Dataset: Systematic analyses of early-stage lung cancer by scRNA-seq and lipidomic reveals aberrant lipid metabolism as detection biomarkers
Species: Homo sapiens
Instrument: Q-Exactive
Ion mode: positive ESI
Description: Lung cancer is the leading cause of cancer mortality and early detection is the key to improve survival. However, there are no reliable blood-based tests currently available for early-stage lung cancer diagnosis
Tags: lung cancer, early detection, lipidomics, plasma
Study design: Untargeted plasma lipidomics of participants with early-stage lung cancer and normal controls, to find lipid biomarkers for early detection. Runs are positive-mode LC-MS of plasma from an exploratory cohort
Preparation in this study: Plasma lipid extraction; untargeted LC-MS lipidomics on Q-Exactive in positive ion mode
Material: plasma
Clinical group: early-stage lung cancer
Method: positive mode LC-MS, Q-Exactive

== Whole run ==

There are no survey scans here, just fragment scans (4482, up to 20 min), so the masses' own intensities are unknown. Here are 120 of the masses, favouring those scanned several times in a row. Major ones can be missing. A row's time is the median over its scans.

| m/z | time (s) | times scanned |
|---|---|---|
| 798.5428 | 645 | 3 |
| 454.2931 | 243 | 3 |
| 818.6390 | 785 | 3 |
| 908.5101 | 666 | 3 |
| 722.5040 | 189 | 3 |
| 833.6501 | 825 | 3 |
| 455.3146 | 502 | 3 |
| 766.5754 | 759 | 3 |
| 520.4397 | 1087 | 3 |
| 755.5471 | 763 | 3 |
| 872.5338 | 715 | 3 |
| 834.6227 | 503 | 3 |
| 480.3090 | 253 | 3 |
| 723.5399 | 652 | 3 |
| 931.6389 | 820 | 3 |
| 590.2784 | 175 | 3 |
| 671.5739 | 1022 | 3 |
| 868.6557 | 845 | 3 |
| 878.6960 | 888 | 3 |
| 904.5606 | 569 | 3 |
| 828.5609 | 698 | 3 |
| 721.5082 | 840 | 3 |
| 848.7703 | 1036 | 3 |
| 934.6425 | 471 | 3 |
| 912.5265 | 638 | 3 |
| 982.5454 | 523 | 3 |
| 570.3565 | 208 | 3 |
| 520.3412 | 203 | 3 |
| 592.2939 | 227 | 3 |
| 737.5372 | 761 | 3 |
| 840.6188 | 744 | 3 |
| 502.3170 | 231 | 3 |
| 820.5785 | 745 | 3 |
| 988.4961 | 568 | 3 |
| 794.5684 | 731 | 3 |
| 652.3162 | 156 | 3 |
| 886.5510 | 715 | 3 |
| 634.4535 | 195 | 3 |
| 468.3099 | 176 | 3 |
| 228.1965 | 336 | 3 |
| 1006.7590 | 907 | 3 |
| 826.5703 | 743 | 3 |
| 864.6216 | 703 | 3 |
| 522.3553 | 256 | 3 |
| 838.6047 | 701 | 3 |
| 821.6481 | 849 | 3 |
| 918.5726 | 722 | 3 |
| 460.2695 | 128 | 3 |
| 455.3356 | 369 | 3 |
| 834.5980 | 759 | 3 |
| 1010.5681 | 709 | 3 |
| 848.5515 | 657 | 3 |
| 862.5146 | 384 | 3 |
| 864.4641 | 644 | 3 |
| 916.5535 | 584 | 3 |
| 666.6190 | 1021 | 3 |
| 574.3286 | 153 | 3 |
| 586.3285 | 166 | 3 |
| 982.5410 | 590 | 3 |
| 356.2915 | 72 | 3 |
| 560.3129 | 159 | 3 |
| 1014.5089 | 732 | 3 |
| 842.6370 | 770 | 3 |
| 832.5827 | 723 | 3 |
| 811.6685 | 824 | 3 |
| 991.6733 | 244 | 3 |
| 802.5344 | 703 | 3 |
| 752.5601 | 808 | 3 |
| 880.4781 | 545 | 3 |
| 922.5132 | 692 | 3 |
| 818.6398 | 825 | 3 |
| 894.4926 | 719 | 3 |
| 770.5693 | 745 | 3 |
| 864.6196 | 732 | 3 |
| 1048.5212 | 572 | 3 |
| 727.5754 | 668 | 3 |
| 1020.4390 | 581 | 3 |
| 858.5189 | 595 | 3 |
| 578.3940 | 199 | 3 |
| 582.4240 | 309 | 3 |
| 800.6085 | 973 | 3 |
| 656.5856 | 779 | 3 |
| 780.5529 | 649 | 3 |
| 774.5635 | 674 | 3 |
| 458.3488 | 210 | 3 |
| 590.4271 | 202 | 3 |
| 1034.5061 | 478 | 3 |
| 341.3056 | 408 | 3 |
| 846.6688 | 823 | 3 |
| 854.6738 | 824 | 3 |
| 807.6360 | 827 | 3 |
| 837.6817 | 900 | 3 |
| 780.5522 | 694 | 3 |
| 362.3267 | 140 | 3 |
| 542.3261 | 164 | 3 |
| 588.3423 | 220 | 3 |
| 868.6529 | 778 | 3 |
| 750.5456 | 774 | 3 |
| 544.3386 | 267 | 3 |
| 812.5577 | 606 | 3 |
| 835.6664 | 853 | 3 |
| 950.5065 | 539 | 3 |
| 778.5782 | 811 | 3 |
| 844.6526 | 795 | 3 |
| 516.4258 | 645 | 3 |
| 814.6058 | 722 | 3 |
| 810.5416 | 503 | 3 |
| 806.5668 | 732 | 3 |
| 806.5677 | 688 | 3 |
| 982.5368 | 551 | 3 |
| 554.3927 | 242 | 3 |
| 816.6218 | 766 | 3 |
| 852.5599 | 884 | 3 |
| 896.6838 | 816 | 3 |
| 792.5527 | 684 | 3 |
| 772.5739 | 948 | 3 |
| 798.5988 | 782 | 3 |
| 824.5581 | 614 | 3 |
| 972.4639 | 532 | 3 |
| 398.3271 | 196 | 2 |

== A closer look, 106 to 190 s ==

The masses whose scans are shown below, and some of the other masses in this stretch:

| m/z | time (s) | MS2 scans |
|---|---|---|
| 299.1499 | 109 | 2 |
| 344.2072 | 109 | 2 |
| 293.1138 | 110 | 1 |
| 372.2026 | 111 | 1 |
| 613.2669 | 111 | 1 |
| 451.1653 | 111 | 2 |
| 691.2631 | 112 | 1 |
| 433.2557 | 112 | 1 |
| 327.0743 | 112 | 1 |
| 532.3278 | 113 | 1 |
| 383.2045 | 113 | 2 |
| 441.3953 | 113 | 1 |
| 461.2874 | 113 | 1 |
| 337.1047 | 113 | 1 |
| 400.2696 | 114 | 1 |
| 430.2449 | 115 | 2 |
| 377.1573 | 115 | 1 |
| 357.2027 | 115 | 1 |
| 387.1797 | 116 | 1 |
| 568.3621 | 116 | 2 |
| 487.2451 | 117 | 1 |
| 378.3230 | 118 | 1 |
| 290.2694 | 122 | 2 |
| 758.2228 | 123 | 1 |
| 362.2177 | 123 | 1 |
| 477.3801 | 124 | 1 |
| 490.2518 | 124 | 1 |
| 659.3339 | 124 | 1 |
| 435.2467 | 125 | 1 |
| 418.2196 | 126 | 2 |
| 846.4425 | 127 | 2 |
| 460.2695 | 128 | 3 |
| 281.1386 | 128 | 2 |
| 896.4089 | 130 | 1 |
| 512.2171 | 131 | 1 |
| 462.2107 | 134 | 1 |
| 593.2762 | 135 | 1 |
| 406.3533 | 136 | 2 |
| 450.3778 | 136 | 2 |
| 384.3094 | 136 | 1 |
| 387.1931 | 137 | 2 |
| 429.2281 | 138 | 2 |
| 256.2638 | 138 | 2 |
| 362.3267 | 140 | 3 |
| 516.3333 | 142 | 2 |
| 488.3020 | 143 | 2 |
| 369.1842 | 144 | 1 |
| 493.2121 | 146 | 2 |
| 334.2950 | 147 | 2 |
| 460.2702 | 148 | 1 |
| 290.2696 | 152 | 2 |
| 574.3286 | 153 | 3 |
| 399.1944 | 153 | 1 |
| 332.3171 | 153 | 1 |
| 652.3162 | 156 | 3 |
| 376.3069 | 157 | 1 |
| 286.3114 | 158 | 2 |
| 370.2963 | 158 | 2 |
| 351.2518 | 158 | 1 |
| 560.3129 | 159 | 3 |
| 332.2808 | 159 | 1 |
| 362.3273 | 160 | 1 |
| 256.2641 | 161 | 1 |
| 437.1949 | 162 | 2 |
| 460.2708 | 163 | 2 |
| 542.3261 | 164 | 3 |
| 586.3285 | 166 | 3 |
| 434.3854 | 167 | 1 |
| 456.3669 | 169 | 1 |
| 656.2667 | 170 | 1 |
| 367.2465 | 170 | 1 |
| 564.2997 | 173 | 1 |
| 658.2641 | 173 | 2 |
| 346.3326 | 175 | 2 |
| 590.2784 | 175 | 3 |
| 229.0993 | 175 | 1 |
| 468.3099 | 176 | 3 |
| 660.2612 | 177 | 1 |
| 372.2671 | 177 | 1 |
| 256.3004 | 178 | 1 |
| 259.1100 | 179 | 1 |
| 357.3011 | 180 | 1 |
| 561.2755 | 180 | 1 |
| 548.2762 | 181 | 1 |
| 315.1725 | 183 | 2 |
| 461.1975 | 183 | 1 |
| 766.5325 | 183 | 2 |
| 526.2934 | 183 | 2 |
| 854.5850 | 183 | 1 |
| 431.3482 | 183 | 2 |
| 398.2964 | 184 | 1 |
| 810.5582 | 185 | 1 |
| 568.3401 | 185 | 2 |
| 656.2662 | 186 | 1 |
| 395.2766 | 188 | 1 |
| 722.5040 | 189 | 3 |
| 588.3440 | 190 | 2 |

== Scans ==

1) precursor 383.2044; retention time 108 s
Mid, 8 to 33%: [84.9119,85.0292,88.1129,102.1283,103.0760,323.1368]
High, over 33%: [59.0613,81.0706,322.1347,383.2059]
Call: Ion formula probably C18H32NaO7+. This scan alone may not settle the call.

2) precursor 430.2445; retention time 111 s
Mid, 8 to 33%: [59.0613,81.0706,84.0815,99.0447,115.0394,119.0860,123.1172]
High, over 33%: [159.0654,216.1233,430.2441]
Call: [M+H]+ of C21H35NO8, probably COC(=O)CCC(=O)OCCN1C(C)(C)CC(OC(=O)CCC(=O)OC)CC1(C)C.
Peak formulas, by exact mass: 81.0706 = C6H9+; 84.0815 = C5H10N+ tetrahydropyridinium (piperidine type); 99.0447 = C5H7O2+; 115.0394 = C5H7O3+; 119.0860 = C9H11+; 123.1172 = C9H15+; 159.0654 = C7H11O4+; 216.1233 = C10H18NO4+; 430.2441 = precursor
Candidates for C21H35NO8 [M+H]+, with the chance of each: 0.76 COC(=O)CCC(=O)OCCN1C(C)(C)CC(OC(=O)CCC(=O)OC)CC1(C)C; 0.24 none of these

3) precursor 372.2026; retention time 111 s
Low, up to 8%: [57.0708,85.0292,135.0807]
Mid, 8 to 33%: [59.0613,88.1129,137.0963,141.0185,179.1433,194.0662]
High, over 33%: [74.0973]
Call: Composition C18H30NO7+; not identified further. This scan alone may not settle the call.
Peak formulas, by exact mass: 57.0708 = C4H9+; 85.0292 = C4H5O2+; 135.0807 = C9H11O+; 137.0963 = C9H13O+; 141.0185 = C6H5O4+; 179.1433 = C12H19O+; 194.0662 = C6H12NO6+

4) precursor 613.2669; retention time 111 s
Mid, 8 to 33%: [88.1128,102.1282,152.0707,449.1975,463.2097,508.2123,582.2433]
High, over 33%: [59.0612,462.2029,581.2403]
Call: Likely formula C34H36N4O7 ([M+H]+, ion C34H37N4O7+). Class: Tetrapyrroles and derivatives.
Peak formulas, by exact mass: 59.0612 = C2H7N2+; 88.1128 = C5H14N+; 102.1282 = C6H16N+; 152.0707 = C8H10NO2+; 581.2403 = C33H33N4O6+ loss of CH4O

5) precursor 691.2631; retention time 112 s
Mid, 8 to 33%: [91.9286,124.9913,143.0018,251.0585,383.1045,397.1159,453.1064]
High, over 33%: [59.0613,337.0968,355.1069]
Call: Fragments with one fitting formula: 59.0613 C2H7N2+.

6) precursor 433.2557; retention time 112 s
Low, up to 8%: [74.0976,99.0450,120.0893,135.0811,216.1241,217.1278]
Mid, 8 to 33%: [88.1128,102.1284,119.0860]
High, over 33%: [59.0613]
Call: Fragments with one fitting formula: 119.0860 C9H11+, 102.1284 C6H16N+, 88.1128 C5H14N+, 74.0976 C4H12N+, 59.0613 C2H7N2+. Tentative formulas, best first: C20H37N2O8+, score 0.16.

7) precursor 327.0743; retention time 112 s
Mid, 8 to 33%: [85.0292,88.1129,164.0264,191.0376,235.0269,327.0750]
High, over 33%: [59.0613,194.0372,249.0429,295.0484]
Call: Likely formula C14H15ClN2O5 ([M+H]+, ion C14H16ClN2O5+). This scan alone may not settle the call.
Peak formulas, by exact mass: 59.0613 = C2H7N2+; 85.0292 = C4H5O2+; 164.0264 = C9H7ClN+; 191.0376 = C10H8ClN2+; 194.0372 = C10H9ClNO+; 235.0269 = C11H8ClN2O2+ loss of C3H8O3; 249.0429 = C12H10ClN2O2+ loss of C2H6O3; 295.0484 = C13H12ClN2O4+ loss of CH4O; 327.0750 = precursor

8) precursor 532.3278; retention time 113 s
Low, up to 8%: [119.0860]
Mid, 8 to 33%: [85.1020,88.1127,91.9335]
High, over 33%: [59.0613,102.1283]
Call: Fragments with one fitting formula: 119.0860 C9H11+, 102.1283 C6H16N+, 88.1127 C5H14N+, 85.1020 C6H13+, 59.0613 C2H7N2+.

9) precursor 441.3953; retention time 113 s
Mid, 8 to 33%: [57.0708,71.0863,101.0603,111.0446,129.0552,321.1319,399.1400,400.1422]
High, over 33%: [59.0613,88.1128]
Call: Likely formula C27H52O4 ([M+H]+, ion C27H53O4+). Some main peaks are unassigned, so the spectrum may be mixed.

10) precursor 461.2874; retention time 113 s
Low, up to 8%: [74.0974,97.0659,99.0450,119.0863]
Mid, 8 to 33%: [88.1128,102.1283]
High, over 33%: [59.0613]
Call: Fragments with one fitting formula: 102.1283 C6H16N+, 88.1128 C5H14N+, 59.0613 C2H7N2+. Tentative formulas, best first: C22H41N2O8+, score 0.13.

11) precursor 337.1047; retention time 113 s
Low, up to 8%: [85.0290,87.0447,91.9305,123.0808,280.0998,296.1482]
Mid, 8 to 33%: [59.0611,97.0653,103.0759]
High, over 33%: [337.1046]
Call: Ion formula probably C15H22KO6+. Another ion of the same compound would help confirm this.
Peak formulas, by exact mass: 85.0290 = C4H5O2+; 87.0447 = C4H7O2+; 97.0653 = C6H9O+; 103.0759 = C5H11O2+; 123.0808 = C8H11O+; 337.1046 = precursor

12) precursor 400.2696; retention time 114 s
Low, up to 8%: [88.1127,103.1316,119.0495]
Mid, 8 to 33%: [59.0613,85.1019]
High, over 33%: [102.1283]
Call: Fragments with one fitting formula: 102.1283 C6H16N+, 85.1019 C6H13+, 59.0613 C2H7N2+.

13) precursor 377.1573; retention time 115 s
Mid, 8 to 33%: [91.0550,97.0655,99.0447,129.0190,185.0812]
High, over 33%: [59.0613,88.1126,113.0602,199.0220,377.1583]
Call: Likely formula C18H26O7 ([M+Na]+, ion C18H26NaO7+). Another ion of the same compound would help confirm this.
Peak formulas, by exact mass: 91.0550 = C7H7+; 97.0655 = C6H9O+; 99.0447 = C5H7O2+; 113.0602 = C6H9O2+; 129.0190 = C5H5O4+; 185.0812 = C9H13O4+; 199.0220 = C6H8NaO6+; 377.1583 = precursor

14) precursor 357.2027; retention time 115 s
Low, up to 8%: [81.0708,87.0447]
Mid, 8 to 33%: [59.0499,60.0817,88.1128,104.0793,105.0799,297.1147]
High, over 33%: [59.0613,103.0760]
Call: Ion formula probably C17H29N2O6+. Another ion of the same compound would help confirm this.
Peak formulas, by exact mass: 59.0499 = C3H7O+; 59.0613 = C2H7N2+; 60.0817 = C3H10N+; 87.0447 = C4H7O2+; 88.1128 = C5H14N+; 103.0760 = C5H11O2+

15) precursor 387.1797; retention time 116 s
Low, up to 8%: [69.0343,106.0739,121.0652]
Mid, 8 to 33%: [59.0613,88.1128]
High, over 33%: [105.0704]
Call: Likely formula C22H26O6 ([M+H]+, ion C22H27O6+).
Peak formulas, by exact mass: 105.0704 = C8H9+; 121.0652 = C8H9O+
Candidates for C22H26O6 [M+H]+, with the chance of each: 0.51 Cc1ccc(C2OC3COC(c4ccc(C)cc4)OC3C(C(O)CO)O2)cc1; 0.05 Cc1ccc(C2OCC(C3OC(c4ccc(C)cc4)OC3C(O)CO)O2)cc1; 0.04 Cc1ccc(C2OCC(C(O)C(O)C3COC(c4ccc(C)cc4)O3)O2)cc1; 0.40 none of these

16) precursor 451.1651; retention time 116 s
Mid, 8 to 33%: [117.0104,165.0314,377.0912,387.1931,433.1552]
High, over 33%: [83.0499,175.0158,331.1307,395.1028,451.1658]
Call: Ion formula probably C19H33O8P2+.
Peak formulas, by exact mass: 83.0499 = C5H7O+; 165.0314 = C5H10O4P+; 175.0158 = C6H8O4P+; 377.0912 = C15H23O7P2+ loss of C4H10O; 395.1028 = C15H25O8P2+ loss of C4H8; 433.1552 = C19H31O7P2+ loss of H2O; 451.1658 = precursor

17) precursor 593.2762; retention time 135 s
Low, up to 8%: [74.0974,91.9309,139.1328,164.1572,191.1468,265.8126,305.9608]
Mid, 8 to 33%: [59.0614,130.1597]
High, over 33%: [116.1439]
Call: Ion formula probably C36H41N4S2+.
Peak formulas, by exact mass: 59.0614 = C2H7N2+; 74.0974 = C4H12N+; 116.1439 = C7H18N+; 130.1597 = C8H20N+

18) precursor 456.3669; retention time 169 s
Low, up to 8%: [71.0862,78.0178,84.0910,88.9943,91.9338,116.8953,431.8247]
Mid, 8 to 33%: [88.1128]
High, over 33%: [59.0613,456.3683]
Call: Fragments with one fitting formula: 88.1128 C5H14N+, 71.0862 C5H11+, 59.0613 C2H7N2+.

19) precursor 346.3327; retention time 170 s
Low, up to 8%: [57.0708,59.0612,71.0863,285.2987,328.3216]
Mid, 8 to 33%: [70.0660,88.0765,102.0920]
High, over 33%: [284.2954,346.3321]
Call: Tentatively 2-[2-(2-hydroxyethoxy)ethyl-tetradecylamino]ethanol, CCCCCCCCCCCCCCN(CCO)CCOCCO or a related isomer (C20H43NO3, [M+H]+).
Peak formulas, by exact mass: 57.0708 = C4H9+; 70.0660 = C4H8N+; 71.0863 = C5H11+; 88.0765 = C4H10NO+; 102.0920 = C5H12NO+; 284.2954 = C18H38NO+ loss of C2H6O2; 328.3216 = C20H42NO2+ loss of H2O; 346.3321 = precursor

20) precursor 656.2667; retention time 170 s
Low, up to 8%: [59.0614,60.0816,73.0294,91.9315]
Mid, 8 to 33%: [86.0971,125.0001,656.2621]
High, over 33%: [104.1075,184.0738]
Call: Fragments with one fitting formula: 104.1075 C5H14NO+, 86.0971 C5H12N+, 59.0614 C2H7N2+. Commonly read as 104.1075 (choline), though other structures fit.

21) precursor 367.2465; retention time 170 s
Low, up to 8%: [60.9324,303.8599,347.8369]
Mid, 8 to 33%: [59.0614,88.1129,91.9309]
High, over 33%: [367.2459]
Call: Composition C19H36NaO5+; not identified further. Another ion of the same compound would help confirm this.

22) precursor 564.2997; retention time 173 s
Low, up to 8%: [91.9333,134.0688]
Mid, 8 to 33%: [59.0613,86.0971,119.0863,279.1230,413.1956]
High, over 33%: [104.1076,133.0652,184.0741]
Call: Fragments with one fitting formula: 119.0863 C9H11+, 104.1076 C5H14NO+, 86.0971 C5H12N+, 59.0613 C2H7N2+. Commonly read as 104.1076 (choline), though other structures fit.

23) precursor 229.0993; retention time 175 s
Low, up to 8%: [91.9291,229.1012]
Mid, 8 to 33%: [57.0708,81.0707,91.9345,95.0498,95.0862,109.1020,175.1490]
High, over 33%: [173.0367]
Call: Likely formula C11H17O3P ([M+H]+, ion C11H18O3P+).
Peak formulas, by exact mass: 57.0708 = C4H9+; 81.0707 = C6H9+; 95.0862 = C7H11+; 109.1020 = C8H13+; 173.0367 = C7H10O3P+ loss of C4H8; 229.1012 = precursor
Candidates for C11H17O3P [M+H]+, with the chance of each: 0.10 (4-tert-butylphenoxy)-methylphosphinic acid, CC(C)(C)c1ccc(OP(C)(=O)O)cc1; 0.05 [butoxy(methyl)phosphoryl]oxybenzene, CCCCOP(C)(=O)Oc1ccccc1; 0.85 none of these

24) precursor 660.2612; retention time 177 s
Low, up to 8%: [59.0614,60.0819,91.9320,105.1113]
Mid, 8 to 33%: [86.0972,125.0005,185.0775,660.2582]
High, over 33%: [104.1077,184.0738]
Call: Fragments with one fitting formula: 104.1077 C5H14NO+, 86.0972 C5H12N+, 59.0614 C2H7N2+. Commonly read as 104.1077 (choline), though other structures fit.

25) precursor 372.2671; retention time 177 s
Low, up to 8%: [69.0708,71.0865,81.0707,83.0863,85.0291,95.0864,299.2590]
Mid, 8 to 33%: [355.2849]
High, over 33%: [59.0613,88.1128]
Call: Fragments with one fitting formula: 95.0864 C7H11+, 88.1128 C5H14N+, 85.0291 C4H5O2+, 59.0613 C2H7N2+.

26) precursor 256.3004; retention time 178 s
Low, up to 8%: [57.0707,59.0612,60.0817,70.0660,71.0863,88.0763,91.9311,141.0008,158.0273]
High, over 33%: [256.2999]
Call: Composition C17H38N+; not identified further.

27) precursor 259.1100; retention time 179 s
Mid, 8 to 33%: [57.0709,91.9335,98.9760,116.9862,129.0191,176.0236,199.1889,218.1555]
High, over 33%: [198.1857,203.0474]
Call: Ion formula probably C12H20O4P+. Some main peaks are unassigned, so the spectrum may be mixed.

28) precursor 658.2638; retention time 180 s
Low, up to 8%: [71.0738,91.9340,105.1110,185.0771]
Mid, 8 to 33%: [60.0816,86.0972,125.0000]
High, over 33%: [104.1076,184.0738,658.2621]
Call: Fragments with one fitting formula: 104.1076 C5H14NO+, 86.0972 C5H12N+, 60.0816 C3H10N+. Commonly read as 104.1076 (choline), though other structures fit.

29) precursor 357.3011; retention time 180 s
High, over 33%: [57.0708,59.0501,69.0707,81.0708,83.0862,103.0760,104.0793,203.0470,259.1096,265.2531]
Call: Likely formula C21H40O4 ([M+H]+, ion C21H41O4+). Class: Glycerolipids.
Peak formulas, by exact mass: 57.0708 = C4H9+; 59.0501 = C3H7O+; 69.0707 = C5H9+; 81.0708 = C6H9+; 83.0862 = C6H11+; 103.0760 = C5H11O2+; 265.2531 = C18H33O+ loss of C3H8O3

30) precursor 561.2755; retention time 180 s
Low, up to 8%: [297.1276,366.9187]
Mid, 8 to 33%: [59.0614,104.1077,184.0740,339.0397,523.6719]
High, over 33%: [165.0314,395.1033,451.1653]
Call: Fragments with one fitting formula: 104.1077 C5H14NO+, 59.0614 C2H7N2+.

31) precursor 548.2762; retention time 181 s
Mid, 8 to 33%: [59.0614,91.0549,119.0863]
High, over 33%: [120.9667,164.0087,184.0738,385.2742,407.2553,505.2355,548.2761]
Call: Composition C27H44NNaO7P+; not identified further.

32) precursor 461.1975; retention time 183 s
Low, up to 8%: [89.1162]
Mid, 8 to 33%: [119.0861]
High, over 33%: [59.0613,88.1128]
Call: Fragments with one fitting formula: 119.0861 C9H11+, 88.1128 C5H14N+, 59.0613 C2H7N2+. Tentative formulas, best first: C16H33N2O13+, score 0.19.

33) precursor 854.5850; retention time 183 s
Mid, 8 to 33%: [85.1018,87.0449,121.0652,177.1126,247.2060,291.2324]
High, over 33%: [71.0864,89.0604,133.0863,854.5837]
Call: Tentatively CCCCCCCCCc1ccc(OCCOCCOCCOCCOCCOCCOCCOCCOCCOCCOCCOCCOCCOCCO)cc1 or a related isomer (C43H80O15, [M+NH4]+).
Peak formulas, by exact mass: 71.0864 = C5H11+; 85.1018 = C6H13+; 87.0449 = C4H7O2+; 89.0604 = C4H9O2+; 121.0652 = C8H9O+; 133.0863 = C6H13O3+; 177.1126 = C8H17O4+; 247.2060 = C17H27O+; 291.2324 = C19H31O2+; 854.5837 = precursor
Candidates for C43H80O15 [M+NH4]+, with the chance of each: 0.33 CCCCCCCCCc1ccc(OCCOCCOCCOCCOCCOCCOCCOCCOCCOCCOCCOCCOCCOCCO)cc1; 0.06 CCC(C)CCC(CC)c1ccc(OCCOCCOCCOCCOCCOCCOCCOCCOCCOCCOCCOCCOCCOCCO)cc1; 0.04 CCCCCCC(C)(C)c1ccc(OCCOCCOCCOCCOCCOCCOCCOCCOCCOCCOCCOCCOCCOCCO)cc1; 0.57 none of these

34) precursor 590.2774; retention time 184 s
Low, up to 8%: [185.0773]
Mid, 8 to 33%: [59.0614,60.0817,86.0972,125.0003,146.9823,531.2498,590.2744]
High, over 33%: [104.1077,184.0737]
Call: Fragments with one fitting formula: 104.1077 C5H14NO+, 86.0972 C5H12N+, 60.0817 C3H10N+, 59.0614 C2H7N2+. Commonly read as 104.1077 (choline), though other structures fit.

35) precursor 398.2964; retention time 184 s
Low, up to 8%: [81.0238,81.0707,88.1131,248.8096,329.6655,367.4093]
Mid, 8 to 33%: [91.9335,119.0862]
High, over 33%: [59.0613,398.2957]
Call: Fragments with one fitting formula: 119.0862 C9H11+, 88.1131 C5H14N+, 81.0707 C6H9+, 59.0613 C2H7N2+.

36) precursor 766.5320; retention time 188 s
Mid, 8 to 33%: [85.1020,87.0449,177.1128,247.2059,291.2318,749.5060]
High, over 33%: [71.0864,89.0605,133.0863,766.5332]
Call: Tentatively CCCCCCCCCc1ccc(OCCOCCOCCOCCOCCOCCOCCOCCOCCOCCOCCOCCO)cc1 or a related isomer (C39H72O13, [M+NH4]+).
Peak formulas, by exact mass: 71.0864 = C5H11+; 85.1020 = C6H13+; 87.0449 = C4H7O2+; 89.0605 = C4H9O2+; 133.0863 = C6H13O3+; 177.1128 = C8H17O4+; 247.2059 = C17H27O+; 291.2318 = C19H31O2+; 749.5060 = C39H73O13+ loss of NH3; 766.5332 = precursor
Candidates for C39H72O13 [M+NH4]+, with the chance of each: 0.33 CCCCCCCCCc1ccc(OCCOCCOCCOCCOCCOCCOCCOCCOCCOCCOCCOCCO)cc1; 0.04 CCCCCCC(C)(C)c1ccc(OCCOCCOCCOCCOCCOCCOCCOCCOCCOCCOCCOCCO)cc1; 0.63 none of these

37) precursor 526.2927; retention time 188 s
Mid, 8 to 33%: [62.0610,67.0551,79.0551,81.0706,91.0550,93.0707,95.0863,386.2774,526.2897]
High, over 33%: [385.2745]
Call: lysophosphatidylethanolamine; LPE 22:6; C27H44NO7P; [M+H]+.
Peak formulas, by exact mass: 62.0610 = C2H8NO+; 67.0551 = C5H7+; 79.0551 = C6H7+; 81.0706 = C6H9+; 91.0550 = C7H7+; 93.0707 = C7H9+; 95.0863 = C7H11+; 526.2897 = precursor

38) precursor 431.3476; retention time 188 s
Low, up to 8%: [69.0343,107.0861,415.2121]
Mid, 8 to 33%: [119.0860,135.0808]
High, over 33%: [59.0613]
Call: Tentative formulas, best first: C23H47N2O5+, score 0.77. Top candidate: [M+H]+ of C23H46N2O5. Under C23H47N2O5+: fragments: 135.0808 C9H11O+, 119.0860 C9H11+, 107.0861 C8H11+, 59.0613 C2H7N2+.

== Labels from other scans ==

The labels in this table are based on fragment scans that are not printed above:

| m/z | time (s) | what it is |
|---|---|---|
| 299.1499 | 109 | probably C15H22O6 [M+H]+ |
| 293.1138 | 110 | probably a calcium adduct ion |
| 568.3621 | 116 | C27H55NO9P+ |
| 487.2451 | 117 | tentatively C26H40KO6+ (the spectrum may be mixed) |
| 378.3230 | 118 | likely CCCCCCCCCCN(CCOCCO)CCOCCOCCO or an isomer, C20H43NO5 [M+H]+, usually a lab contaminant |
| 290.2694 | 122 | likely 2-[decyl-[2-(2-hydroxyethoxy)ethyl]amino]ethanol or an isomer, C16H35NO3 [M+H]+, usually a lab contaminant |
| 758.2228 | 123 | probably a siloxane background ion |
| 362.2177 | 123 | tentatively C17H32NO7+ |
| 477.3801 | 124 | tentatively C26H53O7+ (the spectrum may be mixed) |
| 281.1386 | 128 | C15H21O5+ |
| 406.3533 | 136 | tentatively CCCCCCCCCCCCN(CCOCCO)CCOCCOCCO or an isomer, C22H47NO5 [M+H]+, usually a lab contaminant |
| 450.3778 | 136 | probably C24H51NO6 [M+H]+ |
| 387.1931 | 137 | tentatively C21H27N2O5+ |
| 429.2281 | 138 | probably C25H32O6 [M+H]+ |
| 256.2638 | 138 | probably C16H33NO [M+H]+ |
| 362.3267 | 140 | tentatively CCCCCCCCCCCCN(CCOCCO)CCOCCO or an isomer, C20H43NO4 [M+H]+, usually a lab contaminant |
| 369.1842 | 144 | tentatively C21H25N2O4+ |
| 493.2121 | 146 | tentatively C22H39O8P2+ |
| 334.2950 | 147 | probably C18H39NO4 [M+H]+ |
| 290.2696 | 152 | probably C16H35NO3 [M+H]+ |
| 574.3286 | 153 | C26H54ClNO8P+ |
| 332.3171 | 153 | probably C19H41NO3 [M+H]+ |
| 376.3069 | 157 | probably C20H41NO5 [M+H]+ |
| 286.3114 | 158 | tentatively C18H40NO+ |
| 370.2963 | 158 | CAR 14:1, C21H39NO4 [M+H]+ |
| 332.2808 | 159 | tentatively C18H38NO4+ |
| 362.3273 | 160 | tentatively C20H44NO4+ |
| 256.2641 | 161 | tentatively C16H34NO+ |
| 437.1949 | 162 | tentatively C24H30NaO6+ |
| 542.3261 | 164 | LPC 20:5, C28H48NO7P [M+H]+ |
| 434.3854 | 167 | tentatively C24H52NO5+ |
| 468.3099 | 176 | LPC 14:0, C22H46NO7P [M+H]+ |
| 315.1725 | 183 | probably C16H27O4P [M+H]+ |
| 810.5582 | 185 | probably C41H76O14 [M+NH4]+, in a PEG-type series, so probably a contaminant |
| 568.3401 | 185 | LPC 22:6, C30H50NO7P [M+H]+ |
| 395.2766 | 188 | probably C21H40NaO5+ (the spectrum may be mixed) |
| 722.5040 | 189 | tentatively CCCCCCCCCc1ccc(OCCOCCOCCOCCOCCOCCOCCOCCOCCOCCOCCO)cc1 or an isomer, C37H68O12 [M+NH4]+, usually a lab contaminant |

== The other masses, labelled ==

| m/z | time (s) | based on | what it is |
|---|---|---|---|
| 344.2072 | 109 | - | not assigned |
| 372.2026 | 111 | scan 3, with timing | probably [M+NH4]+ of the molecule that gives 377.1573 (C18H26O7) |
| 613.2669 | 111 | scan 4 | probably C34H36N4O7 [M+H]+ |
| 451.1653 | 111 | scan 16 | tentatively C19H33O8P2+ |
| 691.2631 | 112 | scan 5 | not assigned |
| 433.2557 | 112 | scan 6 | not assigned |
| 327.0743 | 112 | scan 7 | probably C14H15ClN2O5 [M+H]+ |
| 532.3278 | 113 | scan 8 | not assigned |
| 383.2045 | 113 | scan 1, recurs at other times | tentatively C18H32NaO7+ (perhaps background, or a peak's tail) |
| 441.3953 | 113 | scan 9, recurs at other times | probably C27H52O4 [M+H]+ (the spectrum may be mixed) (perhaps background, or a peak's tail) |
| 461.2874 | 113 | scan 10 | not assigned |
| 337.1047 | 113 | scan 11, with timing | probably [M+K]+ of the molecule that gives 299.1499 (C15H22O6) |
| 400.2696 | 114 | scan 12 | not assigned |
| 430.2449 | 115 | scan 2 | likely COC(=O)CCC(=O)OCCN1C(C)(C)CC(OC(=O)CCC(=O)OC)CC1(C)C, C21H35NO8 [M+H]+, usually a lab contaminant |
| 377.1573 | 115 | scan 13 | probably C18H26O7 [M+Na]+ |
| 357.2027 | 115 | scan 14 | tentatively C17H29N2O6+ |
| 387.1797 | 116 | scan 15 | probably C22H26O6 [M+H]+ |
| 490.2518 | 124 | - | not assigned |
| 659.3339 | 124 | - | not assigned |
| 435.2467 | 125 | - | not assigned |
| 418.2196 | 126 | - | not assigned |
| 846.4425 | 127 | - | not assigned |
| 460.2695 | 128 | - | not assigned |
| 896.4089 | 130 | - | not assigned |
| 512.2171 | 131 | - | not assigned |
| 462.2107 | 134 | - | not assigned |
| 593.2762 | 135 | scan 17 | tentatively C36H41N4S2+ |
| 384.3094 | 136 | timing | probably [M+Na]+ of the molecule that gives 362.3267 (tentatively CCCCCCCCCCCCN(CCOCCO)CCOCCO or an isomer), usually a lab contaminant |
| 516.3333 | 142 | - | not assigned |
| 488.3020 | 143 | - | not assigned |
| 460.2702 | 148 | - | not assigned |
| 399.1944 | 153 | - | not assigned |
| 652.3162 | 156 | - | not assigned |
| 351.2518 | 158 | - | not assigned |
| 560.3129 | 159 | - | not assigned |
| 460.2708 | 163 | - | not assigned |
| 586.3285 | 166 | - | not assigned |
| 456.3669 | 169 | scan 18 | not assigned |
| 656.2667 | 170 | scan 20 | not assigned |
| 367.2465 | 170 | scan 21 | probably C19H36NaO5+ |
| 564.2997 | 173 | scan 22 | not assigned |
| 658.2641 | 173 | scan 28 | not assigned |
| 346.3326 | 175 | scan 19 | tentatively 2-[2-(2-hydroxyethoxy)ethyl-tetradecylamino]ethanol or an isomer, C20H43NO3 [M+H]+, usually a lab contaminant |
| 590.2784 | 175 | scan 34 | not assigned |
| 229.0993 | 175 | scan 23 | probably C11H17O3P [M+H]+ |
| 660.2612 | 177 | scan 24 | not assigned |
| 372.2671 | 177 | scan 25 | not assigned |
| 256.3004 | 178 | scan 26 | probably C17H38N+ |
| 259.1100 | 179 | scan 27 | tentatively C12H20O4P+ (the spectrum may be mixed) |
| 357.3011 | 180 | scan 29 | probably C21H40O4 [M+H]+ |
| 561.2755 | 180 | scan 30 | not assigned |
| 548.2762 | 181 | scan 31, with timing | probably [M+Na]+ of the molecule that gives 526.2934 (LPE 22:6) |
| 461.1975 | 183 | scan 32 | not assigned |
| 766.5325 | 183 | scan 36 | tentatively CCCCCCCCCc1ccc(OCCOCCOCCOCCOCCOCCOCCOCCOCCOCCOCCOCCO)cc1 or an isomer, C39H72O13 [M+NH4]+, usually a lab contaminant |
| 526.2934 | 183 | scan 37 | LPE 22:6, C27H44NO7P [M+H]+ |
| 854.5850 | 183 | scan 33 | tentatively CCCCCCCCCc1ccc(OCCOCCOCCOCCOCCOCCOCCOCCOCCOCCOCCOCCOCCOCCO)cc1 or an isomer, C43H80O15 [M+NH4]+, usually a lab contaminant |
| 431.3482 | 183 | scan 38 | not assigned |
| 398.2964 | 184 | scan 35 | not assigned |
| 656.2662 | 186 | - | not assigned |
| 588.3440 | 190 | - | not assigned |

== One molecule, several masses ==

- At 109 s, 2 masses probably come from one molecule, C15H22O6: 299.1499 [M+H]+ and 337.1047 [M+K]+.
- At 115 s, 2 masses probably come from one molecule, C18H26O7: 377.1573 [M+Na]+ and 372.2026 [M+NH4]+.
- At 140 s, 2 masses probably come from one molecule, tentatively CCCCCCCCCCCCN(CCOCCO)CCOCCO or an isomer (C20H43NO4), usually a lab contaminant: 362.3267 [M+H]+ and 384.3094 [M+Na]+.
- At 183 s, 2 masses probably come from one molecule, LPE 22:6 (C27H44NO7P): 526.2934 [M+H]+ and 548.2762 [M+Na]+.